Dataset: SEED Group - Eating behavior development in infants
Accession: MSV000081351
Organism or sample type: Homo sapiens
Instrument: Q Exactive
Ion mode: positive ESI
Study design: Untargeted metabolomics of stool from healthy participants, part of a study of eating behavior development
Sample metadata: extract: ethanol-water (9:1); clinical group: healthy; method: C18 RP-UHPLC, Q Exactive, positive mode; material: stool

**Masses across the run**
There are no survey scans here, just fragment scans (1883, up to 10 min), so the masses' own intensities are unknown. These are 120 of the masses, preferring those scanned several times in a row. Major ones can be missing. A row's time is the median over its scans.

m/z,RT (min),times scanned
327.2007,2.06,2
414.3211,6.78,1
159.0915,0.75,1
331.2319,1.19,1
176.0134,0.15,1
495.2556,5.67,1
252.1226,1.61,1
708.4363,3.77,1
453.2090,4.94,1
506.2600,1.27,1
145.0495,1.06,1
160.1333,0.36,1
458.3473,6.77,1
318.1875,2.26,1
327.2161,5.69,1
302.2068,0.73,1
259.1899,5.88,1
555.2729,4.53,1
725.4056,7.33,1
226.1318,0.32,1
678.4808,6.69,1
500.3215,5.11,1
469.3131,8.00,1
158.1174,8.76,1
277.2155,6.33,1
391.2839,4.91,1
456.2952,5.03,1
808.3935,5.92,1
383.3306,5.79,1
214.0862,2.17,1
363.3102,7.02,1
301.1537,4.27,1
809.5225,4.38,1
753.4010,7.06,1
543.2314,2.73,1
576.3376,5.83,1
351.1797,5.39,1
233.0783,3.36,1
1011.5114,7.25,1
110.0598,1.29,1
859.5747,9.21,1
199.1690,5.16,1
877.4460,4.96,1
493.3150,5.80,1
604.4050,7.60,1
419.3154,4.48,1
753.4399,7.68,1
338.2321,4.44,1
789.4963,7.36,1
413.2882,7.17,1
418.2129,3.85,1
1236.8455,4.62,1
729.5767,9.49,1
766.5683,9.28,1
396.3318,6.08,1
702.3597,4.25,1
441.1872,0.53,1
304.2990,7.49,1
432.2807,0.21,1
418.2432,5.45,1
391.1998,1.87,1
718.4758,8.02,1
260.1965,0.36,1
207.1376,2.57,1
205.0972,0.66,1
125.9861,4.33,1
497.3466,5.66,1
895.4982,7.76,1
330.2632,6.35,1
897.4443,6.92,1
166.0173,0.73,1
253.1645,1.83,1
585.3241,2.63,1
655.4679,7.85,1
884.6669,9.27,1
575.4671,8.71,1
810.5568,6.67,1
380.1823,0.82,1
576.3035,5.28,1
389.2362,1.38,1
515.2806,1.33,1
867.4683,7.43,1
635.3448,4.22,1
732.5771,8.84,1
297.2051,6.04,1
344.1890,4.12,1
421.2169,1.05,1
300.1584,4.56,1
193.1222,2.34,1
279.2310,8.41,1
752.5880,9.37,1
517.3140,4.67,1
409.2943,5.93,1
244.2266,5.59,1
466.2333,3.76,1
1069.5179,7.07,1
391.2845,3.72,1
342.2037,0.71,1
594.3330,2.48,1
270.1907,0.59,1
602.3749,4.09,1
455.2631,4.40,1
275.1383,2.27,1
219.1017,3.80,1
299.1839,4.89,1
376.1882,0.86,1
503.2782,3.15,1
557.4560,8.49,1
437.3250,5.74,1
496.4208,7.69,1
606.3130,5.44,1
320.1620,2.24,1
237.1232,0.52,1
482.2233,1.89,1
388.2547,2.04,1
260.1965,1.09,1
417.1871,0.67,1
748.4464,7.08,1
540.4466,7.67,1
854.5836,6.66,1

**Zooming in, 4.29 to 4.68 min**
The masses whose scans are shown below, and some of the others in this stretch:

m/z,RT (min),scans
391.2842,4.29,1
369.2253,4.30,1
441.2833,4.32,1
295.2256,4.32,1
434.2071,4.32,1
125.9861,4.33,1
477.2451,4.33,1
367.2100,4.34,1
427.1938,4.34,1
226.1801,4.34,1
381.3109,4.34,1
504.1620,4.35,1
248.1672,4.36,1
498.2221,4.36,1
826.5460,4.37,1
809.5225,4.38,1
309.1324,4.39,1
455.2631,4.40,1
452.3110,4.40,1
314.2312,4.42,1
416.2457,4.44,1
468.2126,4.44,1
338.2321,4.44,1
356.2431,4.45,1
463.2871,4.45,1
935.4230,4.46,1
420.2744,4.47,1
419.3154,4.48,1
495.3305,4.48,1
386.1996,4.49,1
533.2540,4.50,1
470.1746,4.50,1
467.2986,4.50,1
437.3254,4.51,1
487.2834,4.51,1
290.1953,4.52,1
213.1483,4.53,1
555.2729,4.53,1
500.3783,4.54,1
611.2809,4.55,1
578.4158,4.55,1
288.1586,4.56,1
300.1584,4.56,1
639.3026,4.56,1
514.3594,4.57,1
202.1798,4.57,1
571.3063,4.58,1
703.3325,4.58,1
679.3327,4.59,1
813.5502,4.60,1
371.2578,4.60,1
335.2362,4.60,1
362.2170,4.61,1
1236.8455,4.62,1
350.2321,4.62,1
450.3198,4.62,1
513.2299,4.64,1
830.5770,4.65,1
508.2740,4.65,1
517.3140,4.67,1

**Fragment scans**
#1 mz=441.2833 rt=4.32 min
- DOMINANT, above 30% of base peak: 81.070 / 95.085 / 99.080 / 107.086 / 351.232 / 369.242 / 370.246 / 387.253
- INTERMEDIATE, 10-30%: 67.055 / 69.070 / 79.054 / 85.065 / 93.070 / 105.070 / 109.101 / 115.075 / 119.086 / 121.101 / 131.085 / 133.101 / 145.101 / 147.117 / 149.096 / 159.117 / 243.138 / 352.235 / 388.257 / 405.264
Best ion formula, uncertain: C24H41O7+. Confidence 0.59.
Peak assignments:
- 67.055: C5H7+
- 69.070: C5H9+
- 79.054: C6H7+
- 81.070: C6H9+
- 85.065: C5H9O+
- 93.070: C7H9+
- 95.085: C7H11+
- 99.080: C6H11O+
- 105.070: C8H9+
- 107.086: C8H11+
- 109.101: C8H13+
- 115.075: C6H11O2+
- 119.086: C9H11+
- 131.085: C10H11+
- 133.101: C10H13+
- 145.101: C11H13+
- 147.117: C11H15+
- 149.096: C10H13O+
- 159.117: C12H15+
- 351.232: C24H31O2+
- 369.242: C24H33O3+
- 387.253: C24H35O4+ (loss of 3 H2O)
- 405.264: C24H37O5+ (loss of 2 H2O)

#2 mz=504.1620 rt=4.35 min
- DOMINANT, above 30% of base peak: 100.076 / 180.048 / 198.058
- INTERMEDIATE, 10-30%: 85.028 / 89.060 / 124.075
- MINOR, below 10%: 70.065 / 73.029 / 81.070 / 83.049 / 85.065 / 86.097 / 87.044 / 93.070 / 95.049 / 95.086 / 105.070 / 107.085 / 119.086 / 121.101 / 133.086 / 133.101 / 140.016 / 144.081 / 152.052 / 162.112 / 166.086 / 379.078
Fragments with one fitting formula: 119.086 C9H11+, 107.085 C8H11+, 105.070 C8H9+, 95.086 C7H11+, 93.070 C7H9+, 89.060 C4H9O2+, 87.044 C4H7O2+, 85.028 C4H5O2+, 81.070 C6H9+, 73.029 C3H5O2+, 70.065 C4H8N+. Possible markers: 89.060 (polyethylene glycol unit). Formula: undetermined. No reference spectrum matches.

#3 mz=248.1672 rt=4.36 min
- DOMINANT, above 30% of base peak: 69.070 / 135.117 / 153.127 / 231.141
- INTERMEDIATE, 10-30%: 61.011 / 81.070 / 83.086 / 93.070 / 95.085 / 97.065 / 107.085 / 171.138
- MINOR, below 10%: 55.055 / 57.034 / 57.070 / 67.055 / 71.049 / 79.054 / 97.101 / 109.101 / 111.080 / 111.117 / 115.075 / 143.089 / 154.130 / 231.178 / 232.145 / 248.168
The ion is C12H26NO2S+. Confidence 0.98.
Peak assignments:
- 55.055: C4H7+ (loss of C8H19NO2S)
- 57.070: C4H9+ (loss of C8H17NO2S)
- 61.011: C2H5S+ (loss of C10H21NO2)
- 67.055: C5H7+
- 69.070: C5H9+ (loss of C7H17NO2S)
- 71.049: C4H7O+ (loss of C8H19NOS)
- 79.054: C6H7+
- 81.070: C6H9+
- 83.086: C6H11+ (loss of C6H15NO2S)
- 93.070: C7H9+
- 95.085: C7H11+
- 97.065: C6H9O+
- 107.085: C8H11+
- 109.101: C8H13+
- 111.080: C7H11O+
- 111.117: C8H15+ (loss of C4H11NO2S)
- 135.117: C10H15+
- 143.089: C8H15S+ (loss of C4H11NO2)
- 153.127: C10H17O+
- 171.138: C10H19O2+ (loss of C2H7NS)
- 231.141: C12H23O2S+ (loss of NH3)
- 248.168: precursor

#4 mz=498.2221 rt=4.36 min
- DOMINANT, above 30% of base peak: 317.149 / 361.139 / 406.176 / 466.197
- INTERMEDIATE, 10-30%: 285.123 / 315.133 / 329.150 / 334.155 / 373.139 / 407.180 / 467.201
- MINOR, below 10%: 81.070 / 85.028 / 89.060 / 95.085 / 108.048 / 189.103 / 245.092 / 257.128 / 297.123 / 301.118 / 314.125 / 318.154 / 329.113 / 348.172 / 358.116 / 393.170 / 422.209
C26H32N3O7+; most likely C26H31N3O7 as [M+H]+. No structure assigned. Confidence 0.96.
Peak assignments:
- 81.070: C6H9+
- 85.028: C4H5O2+
- 95.085: C7H11+
- 189.103: C11H13N2O+
- 245.092: C13H13N2O3+
- 257.128: C15H17N2O2+
- 285.123: C16H17N2O3+
- 297.123: C17H17N2O3+
- 301.118: C16H17N2O4+ (loss of C10H15NO3)
- 315.133: C17H19N2O4+ (loss of C9H13NO3)
- 317.149: C17H21N2O4+ (loss of C9H11NO3)
- 329.113: C17H17N2O5+ (loss of C9H15NO2)
- 329.150: C18H21N2O4+ (loss of C8H11NO3)
- 334.155: C20H20N3O2+ (loss of C6H12O5)
- 348.172: C21H22N3O2+ (loss of C5H10O5)
- 361.139: C18H21N2O6+ (loss of C8H11NO)
- 373.139: C19H21N2O6+ (loss of C7H11NO)
- 393.170: C24H25O5+ (loss of C2H7N3O2)
- 406.176: C23H24N3O4+ (loss of C3H8O3)
- 466.197: C25H28N3O6+ (loss of CH4O)

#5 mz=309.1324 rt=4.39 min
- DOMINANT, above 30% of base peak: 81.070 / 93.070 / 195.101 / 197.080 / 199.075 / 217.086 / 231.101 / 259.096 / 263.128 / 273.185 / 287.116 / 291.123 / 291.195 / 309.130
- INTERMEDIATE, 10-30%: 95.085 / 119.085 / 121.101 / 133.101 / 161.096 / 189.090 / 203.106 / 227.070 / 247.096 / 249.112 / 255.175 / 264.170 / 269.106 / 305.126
C16H21O6+; most likely C16H20O6 as [M+H]+. No structure assigned. Confidence 0.80.
Structure candidates for C16H20O6 [M+H]+, most likely first:
- COC1=C(OC)C(=O)C(CC=C(C)CCC(=O)O)=C(C)C1=O (0.10)
- COC1=C(OC)C(=O)C(CCC2(C)CCC(=O)O2)=C(C)C1=O (0.07)
- COCC12C(=O)C(OC)=CC(=O)C1CC=C(C)C2CC(=O)O (0.05)
- other (0.78)
Peak assignments:
- 81.070: C6H9+
- 93.070: C7H9+
- 95.085: C7H11+
- 119.085: C9H11+ (loss of C7H10O6)
- 133.101: C10H13+ (loss of C6H8O6)
- 161.096: C11H13O+ (loss of C5H8O5)
- 189.090: C12H13O2+ (loss of C4H8O4)
- 195.101: C11H15O3+ (loss of C5H6O3)
- 197.080: C10H13O4+ (loss of C6H8O2)
- 199.075: C13H11O2+
- 203.106: C13H15O2+ (loss of C3H6O4)
- 217.086: C13H13O3+ (loss of C3H8O3)
- 227.070: C14H11O3+
- 231.101: C14H15O3+ (loss of C2H6O3)
- 247.096: C14H15O4+ (loss of C2H6O2)
- 249.112: C14H17O4+ (loss of C2H4O2)
- 259.096: C15H15O4+
- 263.128: C15H19O4+ (loss of CH2O2)
- 291.123: C16H19O5+ (loss of H2O)
- 309.130: precursor

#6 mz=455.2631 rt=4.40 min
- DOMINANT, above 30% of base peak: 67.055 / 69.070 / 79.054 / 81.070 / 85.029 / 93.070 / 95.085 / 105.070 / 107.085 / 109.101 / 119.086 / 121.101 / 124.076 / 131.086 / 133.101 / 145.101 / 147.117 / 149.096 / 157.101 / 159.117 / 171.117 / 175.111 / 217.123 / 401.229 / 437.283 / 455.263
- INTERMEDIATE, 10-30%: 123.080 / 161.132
Fragments with one fitting formula: 171.117 C13H15+, 161.132 C12H17+, 159.117 C12H15+, 157.101 C12H13+, 147.117 C11H15+, 145.101 C11H13+, 133.101 C10H13+, 131.086 C10H11+, 119.086 C9H11+, 109.101 C8H13+, 107.085 C8H11+, 105.070 C8H9+, 95.085 C7H11+, 93.070 C7H9+, 85.029 C4H5O2+, 81.070 C6H9+, 79.054 C6H7+, 69.070 C5H9+, 67.055 C5H7+. Formula: undetermined. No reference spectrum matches.

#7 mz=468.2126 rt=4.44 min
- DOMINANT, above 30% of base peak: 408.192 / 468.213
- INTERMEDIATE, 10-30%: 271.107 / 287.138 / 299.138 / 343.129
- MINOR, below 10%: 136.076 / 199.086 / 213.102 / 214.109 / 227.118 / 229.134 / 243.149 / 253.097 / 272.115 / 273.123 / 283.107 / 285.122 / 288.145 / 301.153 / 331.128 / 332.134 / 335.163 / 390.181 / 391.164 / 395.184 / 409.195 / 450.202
C25H30N3O6+; most likely C25H29N3O6 as [M+H]+. No structure assigned. Confidence 0.98.
Structure candidates for C25H29N3O6 [M+H]+, most likely first:
- CCC1=C(C)C(=Cc2[nH]c(C=C3NC(=O)C(C)=C3CCC(=O)O)c(CCC(=O)O)c2C)NC1=O (in silico) (0.10)
- CCC1=C(C)C(=O)NC1=Cc1[nH]c(C=C2NC(=O)C(C)=C2CCC(=O)O)c(CCC(=O)O)c1C (in silico) (0.03)
- other (0.87)
Peak assignments:
- 136.076: C8H10NO+
- 199.086: C12H11N2O+
- 213.102: C13H13N2O+
- 227.118: C14H15N2O+
- 229.134: C14H17N2O+
- 243.149: C15H19N2O+
- 253.097: C15H13N2O2+
- 271.107: C15H15N2O3+ (loss of C10H15NO3)
- 272.115: C15H16N2O3+•
- 273.123: C15H17N2O3+ (loss of C10H13NO3)
- 283.107: C16H15N2O3+ (loss of C9H15NO3)
- 285.122: C16H17N2O3+ (loss of C9H13NO3)
- 287.138: C16H19N2O3+ (loss of C9H11NO3)
- 288.145: C13H22NO6+ (loss of C12H8N2)
- 299.138: C17H19N2O3+ (loss of C8H11NO3)
- 301.153: C17H21N2O3+ (loss of C8H9NO3)
- 331.128: C17H19N2O5+ (loss of C8H11NO)
- 343.129: C18H19N2O5+ (loss of C7H11NO)
- 390.181: C23H24N3O3+ (loss of C2H6O3)
- 391.164: C23H23N2O4+ (loss of C2H7NO2)
- 395.184: C24H27O5+ (loss of CH3N3O)
- 408.192: C23H26N3O4+ (loss of C2H4O2)
- 450.202: C25H28N3O5+ (loss of H2O)
- 468.213: precursor

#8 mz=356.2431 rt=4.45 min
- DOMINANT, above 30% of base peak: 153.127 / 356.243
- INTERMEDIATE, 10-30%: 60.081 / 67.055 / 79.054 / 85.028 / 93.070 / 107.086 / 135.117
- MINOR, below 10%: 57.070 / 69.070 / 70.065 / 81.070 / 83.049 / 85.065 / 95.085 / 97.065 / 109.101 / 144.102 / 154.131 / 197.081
C19H34NO5+; most likely C19H33NO5 as [M+H]+. No structure assigned. Confidence 0.92.
Peak assignments:
- 57.070: C4H9+
- 60.081: C3H10N+
- 67.055: C5H7+
- 69.070: C5H9+
- 79.054: C6H7+
- 81.070: C6H9+
- 83.049: C5H7O+
- 85.028: C4H5O2+
- 85.065: C5H9O+
- 93.070: C7H9+
- 95.085: C7H11+
- 107.086: C8H11+
- 109.101: C8H13+
- 135.117: C10H15+
- 144.102: C7H14NO2+
- 153.127: C10H17O+
- 197.081: C10H13O4+ (loss of C9H21NO)
- 356.243: precursor

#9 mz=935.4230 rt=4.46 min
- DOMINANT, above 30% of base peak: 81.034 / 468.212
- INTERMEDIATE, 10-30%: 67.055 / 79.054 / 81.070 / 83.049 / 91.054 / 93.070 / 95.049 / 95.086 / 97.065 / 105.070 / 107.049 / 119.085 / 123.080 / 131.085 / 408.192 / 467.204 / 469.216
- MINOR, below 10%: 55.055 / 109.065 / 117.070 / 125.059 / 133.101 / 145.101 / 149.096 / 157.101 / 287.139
Comes out with scan 7, and together they fit one molecule, C25H29N3O6, as [M+H]+ there and [2M+H]+ here. That would make the ion C50H59N6O12+.
Peak assignments:
- 55.055: C4H7+
- 67.055: C5H7+
- 79.054: C6H7+
- 81.034: C5H5O+
- 81.070: C6H9+
- 83.049: C5H7O+
- 91.054: C7H7+
- 93.070: C7H9+
- 95.049: C6H7O+
- 95.086: C7H11+
- 97.065: C6H9O+
- 105.070: C8H9+
- 107.049: C7H7O+
- 109.065: C7H9O+
- 117.070: C9H9+
- 119.085: C9H11+
- 123.080: C8H11O+
- 125.059: C7H9O2+
- 131.085: C10H11+
- 133.101: C10H13+
- 145.101: C11H13+
- 149.096: C10H13O+
- 157.101: C12H13+
- 287.139: C16H19N2O3+
- 468.212: C25H30N3O6+

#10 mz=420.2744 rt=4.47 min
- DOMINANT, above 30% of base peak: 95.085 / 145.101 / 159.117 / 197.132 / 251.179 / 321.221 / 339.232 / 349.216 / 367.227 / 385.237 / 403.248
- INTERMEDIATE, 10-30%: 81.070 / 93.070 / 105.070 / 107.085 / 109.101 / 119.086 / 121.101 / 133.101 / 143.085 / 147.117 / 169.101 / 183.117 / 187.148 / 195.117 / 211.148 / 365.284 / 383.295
The ion is C24H38NO5+. Confidence 1.00. Class: Steroids and steroid derivatives.
Peak assignments:
- 81.070: C6H9+
- 93.070: C7H9+
- 95.085: C7H11+
- 105.070: C8H9+
- 107.085: C8H11+
- 109.101: C8H13+
- 119.086: C9H11+
- 133.101: C10H13+
- 143.085: C11H11+
- 145.101: C11H13+
- 147.117: C11H15+
- 159.117: C12H15+
- 169.101: C13H13+
- 183.117: C14H15+
- 187.148: C14H19+
- 195.117: C15H15+
- 197.132: C15H17+
- 211.148: C16H19+
- 321.221: C23H29O+
- 339.232: C23H31O2+
- 349.216: C24H29O2+
- 367.227: C24H31O3+ (loss of 2 H2O + NH3)
- 385.237: C24H33O4+ (loss of H2O + NH3)
- 403.248: C24H35O5+ (loss of NH3)

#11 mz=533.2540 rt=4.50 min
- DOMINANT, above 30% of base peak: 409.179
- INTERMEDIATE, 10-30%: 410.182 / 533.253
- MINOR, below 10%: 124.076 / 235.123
Best ion formula, uncertain: C27H42NaO7S+. This ion alone may not settle the call. Much of the strong signal is not assigned to this ion.

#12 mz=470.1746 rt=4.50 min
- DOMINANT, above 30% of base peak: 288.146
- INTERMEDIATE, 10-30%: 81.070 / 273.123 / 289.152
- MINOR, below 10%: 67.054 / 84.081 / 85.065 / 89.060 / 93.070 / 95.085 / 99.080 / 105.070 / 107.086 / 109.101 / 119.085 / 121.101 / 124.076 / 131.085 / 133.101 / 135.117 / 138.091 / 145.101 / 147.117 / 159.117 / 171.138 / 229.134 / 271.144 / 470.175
Fragments with one fitting formula: 133.101 C10H13+, 107.086 C8H11+, 95.085 C7H11+, 93.070 C7H9+, 89.060 C4H9O2+, 81.070 C6H9+. Formula: undetermined. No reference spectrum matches.

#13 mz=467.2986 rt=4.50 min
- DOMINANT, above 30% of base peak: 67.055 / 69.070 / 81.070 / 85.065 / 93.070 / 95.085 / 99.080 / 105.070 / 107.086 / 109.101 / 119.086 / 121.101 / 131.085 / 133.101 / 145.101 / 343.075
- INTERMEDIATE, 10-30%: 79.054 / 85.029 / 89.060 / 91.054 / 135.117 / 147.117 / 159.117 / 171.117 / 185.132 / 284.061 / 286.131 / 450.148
Best ion formula, uncertain: C26H43O7+. Confidence 0.81.
Peak assignments:
- 67.055: C5H7+
- 69.070: C5H9+
- 79.054: C6H7+
- 81.070: C6H9+
- 85.029: C4H5O2+
- 85.065: C5H9O+
- 91.054: C7H7+
- 93.070: C7H9+
- 95.085: C7H11+
- 99.080: C6H11O+
- 105.070: C8H9+
- 107.086: C8H11+
- 109.101: C8H13+
- 119.086: C9H11+
- 131.085: C10H11+
- 133.101: C10H13+
- 135.117: C10H15+
- 145.101: C11H13+
- 147.117: C11H15+
- 159.117: C12H15+
- 171.117: C13H15+
- 185.132: C14H17+

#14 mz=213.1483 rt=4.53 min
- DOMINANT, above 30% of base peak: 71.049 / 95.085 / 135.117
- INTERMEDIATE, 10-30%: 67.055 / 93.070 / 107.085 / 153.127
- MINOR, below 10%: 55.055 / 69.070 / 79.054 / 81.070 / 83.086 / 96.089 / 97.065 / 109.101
The ion is C12H21O3+. Confidence 1.00.
Peak assignments:
- 67.055: C5H7+ (loss of C7H14O3)
- 69.070: C5H9+ (loss of C7H12O3)
- 71.049: C4H7O+ (loss of C8H14O2)
- 79.054: C6H7+ (loss of C6H14O3)
- 81.070: C6H9+ (loss of C6H12O3)
- 83.086: C6H11+ (loss of C6H10O3)
- 93.070: C7H9+ (loss of C5H12O3)
- 95.085: C7H11+ (loss of C5H10O3)
- 97.065: C6H9O+ (loss of C6H12O2)
- 107.085: C8H11+ (loss of C4H10O3)
- 109.101: C8H13+ (loss of C4H8O3)
- 135.117: C10H15+ (loss of C2H6O3)
- 153.127: C10H17O+ (loss of C2H4O2)

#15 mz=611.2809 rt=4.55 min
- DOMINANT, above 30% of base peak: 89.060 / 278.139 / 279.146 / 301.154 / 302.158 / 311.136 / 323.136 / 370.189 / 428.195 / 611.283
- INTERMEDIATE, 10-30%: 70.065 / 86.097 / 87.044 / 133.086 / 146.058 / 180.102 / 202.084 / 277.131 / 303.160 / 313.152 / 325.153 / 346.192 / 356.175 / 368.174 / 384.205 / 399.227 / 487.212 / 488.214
C33H40N4NaO6+; most likely C33H40N4O6 as [M+Na]+. No structure assigned. Confidence 0.86.
Structure candidates for C33H40N4O6 [M+Na]+, most likely first:
- CC=C1C(=Cc2[nH]c(C=C3N=C(CC4NC(=O)C(CC)=C4C)C(C)=C3CCC(=O)O)c(CCC(=O)O)c2C)NC(=O)C1C (in silico) (0.10)
- other (0.90)
Peak assignments:
- 70.065: C4H8N+
- 86.097: C5H12N+
- 87.044: C4H7O2+
- 146.058: C7H9NNaO+
- 180.102: C10H14NO2+
- 202.084: C10H13NNaO2+
- 278.139: C15H20NO4+
- 301.154: C17H21N2O3+
- 302.158: C12H25NNaO6+
- 325.153: C17H22N2NaO3+
- 346.192: C22H24N3O+
- 370.189: C22H25N3NaO+
- 488.214: C26H31N3NaO5+ (loss of C7H9NO)
- 611.283: precursor

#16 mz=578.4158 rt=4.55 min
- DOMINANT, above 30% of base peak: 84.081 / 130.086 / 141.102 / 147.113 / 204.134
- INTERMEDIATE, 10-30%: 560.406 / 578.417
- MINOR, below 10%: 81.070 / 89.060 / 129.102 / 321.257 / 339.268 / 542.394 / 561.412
C32H56N3O6+; most likely C32H55N3O6 as [M+H]+. No structure assigned. Confidence 0.98. Class: Steroids and steroid derivatives.
Structure candidates for C32H55N3O6 [M+H]+, most likely first:
- CC(CCC(=O)NCC(=O)O)C1CCC2C3C(O)CC4CC(NC(CCCCN)C(=O)O)CCC4(C)C3CCC12C (0.10)
- CC(CCC(=O)NCC(=O)O)C1CCC2C3C(O)CC4CC(NCCCCC(N)C(=O)O)CCC4(C)C3CCC12C (0.06)
- CC(CCC(=O)NCC(=O)NC(CCCCN)C(=O)O)C1CCC2C3CC(O)C4CC(O)CCC4(C)C3CCC12C (in silico) (0.03)
- other (0.81)
Peak assignments:
- 84.081: C5H10N+
- 129.102: C6H13N2O+
- 130.086: C6H12NO2+
- 141.102: C7H13N2O+
- 147.113: C6H15N2O2+
- 204.134: C8H18N3O3+
- 339.268: C24H35O+
- 542.394: C32H52N3O4+ (loss of 2 H2O)
- 560.406: C32H54N3O5+ (loss of H2O)
- 578.417: precursor

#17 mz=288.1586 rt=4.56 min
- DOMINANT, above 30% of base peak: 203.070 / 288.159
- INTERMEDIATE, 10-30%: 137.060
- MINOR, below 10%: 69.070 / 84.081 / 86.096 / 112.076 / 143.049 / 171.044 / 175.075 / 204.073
The ion is C17H22NO3+. Confidence 1.00. Class: Phenols.
Peak assignments:
- 112.076: C6H10NO+ (loss of C11H12O2)
- 137.060: C8H9O2+ (loss of C9H13NO)
- 175.075: C11H11O2+ (loss of C6H11NO)
- 203.070: C12H11O3+ (loss of C5H11N)
- 288.159: precursor

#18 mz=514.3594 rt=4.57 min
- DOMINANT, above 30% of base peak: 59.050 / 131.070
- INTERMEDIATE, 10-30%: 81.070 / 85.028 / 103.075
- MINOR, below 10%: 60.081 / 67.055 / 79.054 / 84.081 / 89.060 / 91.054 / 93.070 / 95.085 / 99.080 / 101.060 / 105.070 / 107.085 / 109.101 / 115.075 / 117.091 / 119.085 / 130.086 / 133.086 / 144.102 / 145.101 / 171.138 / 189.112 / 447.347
C24H52NO10+; most likely C24H48O10 as [M+NH4]+. No structure assigned. Confidence 0.90.
Structure candidates for C24H48O10 [M+NH4]+, most likely first:
- CC(O)COC(C)COC(C)COC(C)C(=O)OC(C)COC(C)COC(C)COC(C)CO (0.06)
- CC(O)COC(C)COC(C)COC(C)COC(C)COC(C)COC(C)COC(C)C(=O)O (in silico) (0.05)
- CC(O)COC(C)COC(C)COC(C)COC(C)COC(C)COC(C)COCCC(=O)O (0.04)
- other (0.85)
Peak assignments:
- 59.050: C3H7O+
- 67.055: C5H7+
- 79.054: C6H7+
- 81.070: C6H9+
- 85.028: C4H5O2+
- 89.060: C4H9O2+
- 93.070: C7H9+
- 95.085: C7H11+
- 99.080: C6H11O+
- 101.060: C5H9O2+
- 103.075: C5H11O2+
- 105.070: C8H9+
- 107.085: C8H11+
- 109.101: C8H13+
- 115.075: C6H11O2+
- 117.091: C6H13O2+
- 119.085: C9H11+
- 131.070: C6H11O3+
- 133.086: C6H13O3+
- 145.101: C11H13+
- 171.138: C10H19O2+
- 189.112: C9H17O4+

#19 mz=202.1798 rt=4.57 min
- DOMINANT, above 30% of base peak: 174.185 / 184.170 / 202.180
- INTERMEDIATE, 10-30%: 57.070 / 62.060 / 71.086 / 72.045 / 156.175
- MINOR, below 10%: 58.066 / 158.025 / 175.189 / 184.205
C11H24NO2+; most likely C11H23NO2 as [M+H]+. No structure assigned. Confidence 0.99. Class: Carboxylic acids and derivatives.
Structure candidates for C11H23NO2 [M+H]+, most likely first:
- CCCCCCCCN(C=O)CCO (in silico) (0.19)
- other (0.81)
Peak assignments:
- 57.070: C4H9+ (loss of C7H15NO2)
- 58.066: C3H8N+ (loss of C8H16O2)
- 62.060: C2H8NO+ (loss of C9H16O)
- 71.086: C5H11+ (loss of C6H13NO2)
- 72.045: C3H6NO+ (loss of C8H18O)
- 156.175: C10H22N+ (loss of CH2O2)
- 174.185: C10H24NO+ (loss of CO)
- 184.170: C11H22NO+ (loss of H2O)
- 202.180: precursor

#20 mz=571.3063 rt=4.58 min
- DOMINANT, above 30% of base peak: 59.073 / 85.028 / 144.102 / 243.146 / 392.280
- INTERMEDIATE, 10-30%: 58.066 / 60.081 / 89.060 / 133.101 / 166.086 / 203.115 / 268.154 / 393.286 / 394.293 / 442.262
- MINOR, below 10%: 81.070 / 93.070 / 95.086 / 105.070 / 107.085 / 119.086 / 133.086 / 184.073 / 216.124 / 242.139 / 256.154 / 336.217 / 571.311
Best ion formula, uncertain: C28H47N2O8S+. Confidence 0.61.
Peak assignments:
- 58.066: C3H8N+
- 60.081: C3H10N+
- 81.070: C6H9+
- 85.028: C4H5O2+
- 93.070: C7H9+
- 95.086: C7H11+
- 105.070: C8H9+
- 107.085: C8H11+
- 119.086: C9H11+
- 133.101: C10H13+
- 144.102: C7H14NO2+
- 166.086: C9H12NO2+
- 216.124: C10H18NO4+
- 242.139: C12H20NO4+
- 256.154: C13H22NO4+
- 268.154: C14H22NO4+
- 336.217: C19H30NO4+
- 392.280: C23H38NO4+ (loss of C5H9NO4S)
- 393.286: C20H41O7+ (loss of C8H6N2OS)
- 394.293: C23H40NO4+ (loss of C5H7NO4S)
- 442.262: C23H40NO5S+ (loss of C5H7NO3)
- 571.311: precursor

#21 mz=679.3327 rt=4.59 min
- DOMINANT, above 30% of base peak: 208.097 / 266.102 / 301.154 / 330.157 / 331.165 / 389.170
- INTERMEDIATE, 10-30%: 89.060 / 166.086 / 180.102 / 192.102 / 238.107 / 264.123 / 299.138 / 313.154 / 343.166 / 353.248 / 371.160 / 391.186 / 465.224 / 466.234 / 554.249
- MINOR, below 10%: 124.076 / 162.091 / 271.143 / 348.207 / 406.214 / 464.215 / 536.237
Fragments with one fitting formula: 89.060 C4H9O2+. Formula: undetermined. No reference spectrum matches.

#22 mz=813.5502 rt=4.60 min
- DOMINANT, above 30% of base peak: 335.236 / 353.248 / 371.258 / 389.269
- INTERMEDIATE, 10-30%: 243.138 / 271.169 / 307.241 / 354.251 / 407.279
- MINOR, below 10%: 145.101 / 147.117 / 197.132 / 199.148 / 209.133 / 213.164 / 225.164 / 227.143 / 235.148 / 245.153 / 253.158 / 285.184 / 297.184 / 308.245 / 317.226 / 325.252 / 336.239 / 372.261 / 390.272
The ion is C48H77O10+. Confidence 1.00. Class: Steroids and steroid derivatives.
Peak assignments:
- 145.101: C11H13+
- 147.117: C11H15+
- 197.132: C15H17+
- 199.148: C15H19+
- 213.164: C16H21+
- 225.164: C17H21+
- 227.143: C16H19O+
- 235.148: C18H19+
- 243.138: C16H19O2+
- 245.153: C16H21O2+
- 253.158: C18H21O+
- 271.169: C18H23O2+
- 285.184: C19H25O2+
- 307.241: C23H31+
- 317.226: C24H29+
- 335.236: C24H31O+
- 353.248: C24H33O2+
- 371.258: C24H35O3+
- 389.269: C24H37O4+
- 407.279: C24H39O5+

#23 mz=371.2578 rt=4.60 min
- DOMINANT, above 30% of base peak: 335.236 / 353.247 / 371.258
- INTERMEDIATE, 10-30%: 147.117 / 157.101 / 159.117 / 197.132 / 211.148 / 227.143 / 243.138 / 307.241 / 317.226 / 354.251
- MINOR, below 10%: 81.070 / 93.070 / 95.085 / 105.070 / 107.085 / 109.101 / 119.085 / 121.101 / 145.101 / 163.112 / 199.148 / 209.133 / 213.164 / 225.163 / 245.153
The ion is C24H35O3+. Confidence 1.00. Class: Steroids and steroid derivatives.
Peak assignments:
- 81.070: C6H9+
- 93.070: C7H9+
- 95.085: C7H11+
- 105.070: C8H9+
- 107.085: C8H11+
- 109.101: C8H13+
- 119.085: C9H11+
- 145.101: C11H13+
- 147.117: C11H15+
- 157.101: C12H13+
- 159.117: C12H15+
- 163.112: C11H15O+
- 197.132: C15H17+ (loss of C9H18O3)
- 199.148: C15H19+ (loss of C9H16O3)
- 209.133: C16H17+ (loss of C8H18O3)
- 211.148: C16H19+ (loss of C8H16O3)
- 213.164: C16H21+ (loss of C8H14O3)
- 225.163: C17H21+ (loss of C7H14O3)
- 227.143: C16H19O+ (loss of C8H16O2)
- 243.138: C16H19O2+ (loss of C8H16O)
- 245.153: C16H21O2+ (loss of C8H14O)
- 307.241: C23H31+ (loss of CH2O2 + H2O)
- 317.226: C24H29+ (loss of 3 H2O)
- 335.236: C24H31O+ (loss of 2 H2O)
- 353.247: C24H33O2+ (loss of H2O)
- 371.258: precursor

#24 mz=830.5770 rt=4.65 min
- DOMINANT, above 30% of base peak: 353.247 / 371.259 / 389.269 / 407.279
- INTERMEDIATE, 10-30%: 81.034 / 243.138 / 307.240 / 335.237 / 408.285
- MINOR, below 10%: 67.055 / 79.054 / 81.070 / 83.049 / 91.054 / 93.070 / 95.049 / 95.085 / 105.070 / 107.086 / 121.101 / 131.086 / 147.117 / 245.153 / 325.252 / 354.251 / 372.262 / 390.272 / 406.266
Tentatively 3-alpha-7-beta-12-keto, CC(CCC(=O)O)C1CCC2C3C(O)CC4CC(O)CCC4(C)C3CC(=O)C12C (C24H38O5, [2M+NH4]+). This ion alone may not settle the call. Confidence 0.65.
Peak assignments:
- 79.054: C6H7+
- 81.034: C5H5O+
- 81.070: C6H9+
- 83.049: C5H7O+
- 91.054: C7H7+
- 93.070: C7H9+
- 95.049: C6H7O+
- 95.085: C7H11+
- 105.070: C8H9+
- 131.086: C10H11+
- 147.117: C11H15+
- 243.138: C16H19O2+
- 307.240: C23H31+
- 325.252: C23H33O+
- 335.237: C24H31O+
- 353.247: C24H33O2+
- 371.259: C24H35O3+
- 389.269: C24H37O4+
- 407.279: C24H39O5+

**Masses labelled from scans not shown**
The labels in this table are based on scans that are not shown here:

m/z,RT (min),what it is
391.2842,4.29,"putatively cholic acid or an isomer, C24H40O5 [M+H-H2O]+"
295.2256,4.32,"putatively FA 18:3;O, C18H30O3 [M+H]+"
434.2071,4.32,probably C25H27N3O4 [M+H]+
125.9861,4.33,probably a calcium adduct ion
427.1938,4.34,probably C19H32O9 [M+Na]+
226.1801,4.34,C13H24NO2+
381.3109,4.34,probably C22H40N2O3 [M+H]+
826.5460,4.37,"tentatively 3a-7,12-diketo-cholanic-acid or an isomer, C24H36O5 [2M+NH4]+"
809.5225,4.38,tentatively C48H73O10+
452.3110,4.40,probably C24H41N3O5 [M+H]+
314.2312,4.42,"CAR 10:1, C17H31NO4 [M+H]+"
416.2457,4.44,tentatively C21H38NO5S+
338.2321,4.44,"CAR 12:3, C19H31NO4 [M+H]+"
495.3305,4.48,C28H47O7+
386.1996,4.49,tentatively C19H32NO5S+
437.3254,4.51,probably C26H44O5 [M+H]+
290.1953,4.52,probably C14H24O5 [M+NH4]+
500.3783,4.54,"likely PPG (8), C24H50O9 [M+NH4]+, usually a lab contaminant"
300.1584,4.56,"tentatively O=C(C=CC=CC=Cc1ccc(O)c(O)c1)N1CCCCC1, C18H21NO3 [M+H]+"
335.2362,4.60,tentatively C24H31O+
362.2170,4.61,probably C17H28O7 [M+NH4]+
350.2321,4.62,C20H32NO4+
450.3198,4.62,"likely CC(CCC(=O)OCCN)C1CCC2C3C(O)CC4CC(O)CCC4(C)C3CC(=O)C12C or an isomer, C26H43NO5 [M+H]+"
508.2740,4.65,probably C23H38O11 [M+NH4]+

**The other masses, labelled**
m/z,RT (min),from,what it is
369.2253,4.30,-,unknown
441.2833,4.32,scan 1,tentatively C24H41O7+
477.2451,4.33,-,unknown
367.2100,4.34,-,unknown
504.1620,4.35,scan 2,unknown
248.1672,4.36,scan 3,C12H26NO2S+
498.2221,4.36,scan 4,probably C26H31N3O7 [M+H]+
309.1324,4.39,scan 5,probably C16H20O6 [M+H]+
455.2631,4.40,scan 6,unknown
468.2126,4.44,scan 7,probably C25H29N3O6 [M+H]+
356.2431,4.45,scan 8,probably C19H33NO5 [M+H]+
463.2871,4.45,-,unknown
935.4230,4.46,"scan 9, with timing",probably [2M+H]+ of the molecule that gives 468.2126 (C25H29N3O6)
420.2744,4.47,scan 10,C24H38NO5+
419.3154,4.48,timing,probably [M+H-H2O]+ of the molecule that gives 437.3254 (C26H44O5)
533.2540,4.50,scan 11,tentatively C27H42NaO7S+ (the spectrum may be mixed)
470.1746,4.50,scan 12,unknown
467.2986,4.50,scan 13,tentatively C26H43O7+
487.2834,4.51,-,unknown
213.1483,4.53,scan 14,C12H21O3+
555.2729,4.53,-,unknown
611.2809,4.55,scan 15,probably C33H40N4O6 [M+Na]+
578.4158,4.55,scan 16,probably C32H55N3O6 [M+H]+
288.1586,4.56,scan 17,C17H22NO3+
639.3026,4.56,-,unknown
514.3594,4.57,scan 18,probably C24H48O10 [M+NH4]+
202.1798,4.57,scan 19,probably C11H23NO2 [M+H]+
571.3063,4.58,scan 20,tentatively C28H47N2O8S+
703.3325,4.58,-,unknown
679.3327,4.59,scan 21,unknown
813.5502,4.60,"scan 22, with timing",probably [2M+H]+ of the molecule that gives 830.5770 (tentatively 3-alpha-7-beta-12-keto)
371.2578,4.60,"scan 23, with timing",probably [M+H-2H2O]+ of the molecule that gives 830.5770 (tentatively 3-alpha-7-beta-12-keto)
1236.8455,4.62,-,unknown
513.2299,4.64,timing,probably [M+Na]+ of the molecule that gives 508.2740 (C23H38O11)
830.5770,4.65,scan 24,"tentatively 3-alpha-7-beta-12-keto, C24H38O5 [2M+NH4]+"
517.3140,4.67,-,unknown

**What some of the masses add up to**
- At 4.44 min, 2 masses probably come from one molecule, C25H29N3O6: 468.2126 [M+H]+ and 935.4230 [2M+H]+.
- At 4.51 min, 2 masses probably come from one molecule, C26H44O5: 437.3254 [M+H]+ and 419.3154 [M+H-H2O]+.
- At 4.65 min, 3 masses probably come from one molecule, tentatively 3-alpha-7-beta-12-keto (C24H38O5): 830.5770 [2M+NH4]+, 371.2578 [M+H-2H2O]+ and 813.5502 [2M+H]+.
- At 4.65 min, 2 masses probably come from one molecule, C23H38O11: 508.2740 [M+NH4]+ and 513.2299 [M+Na]+.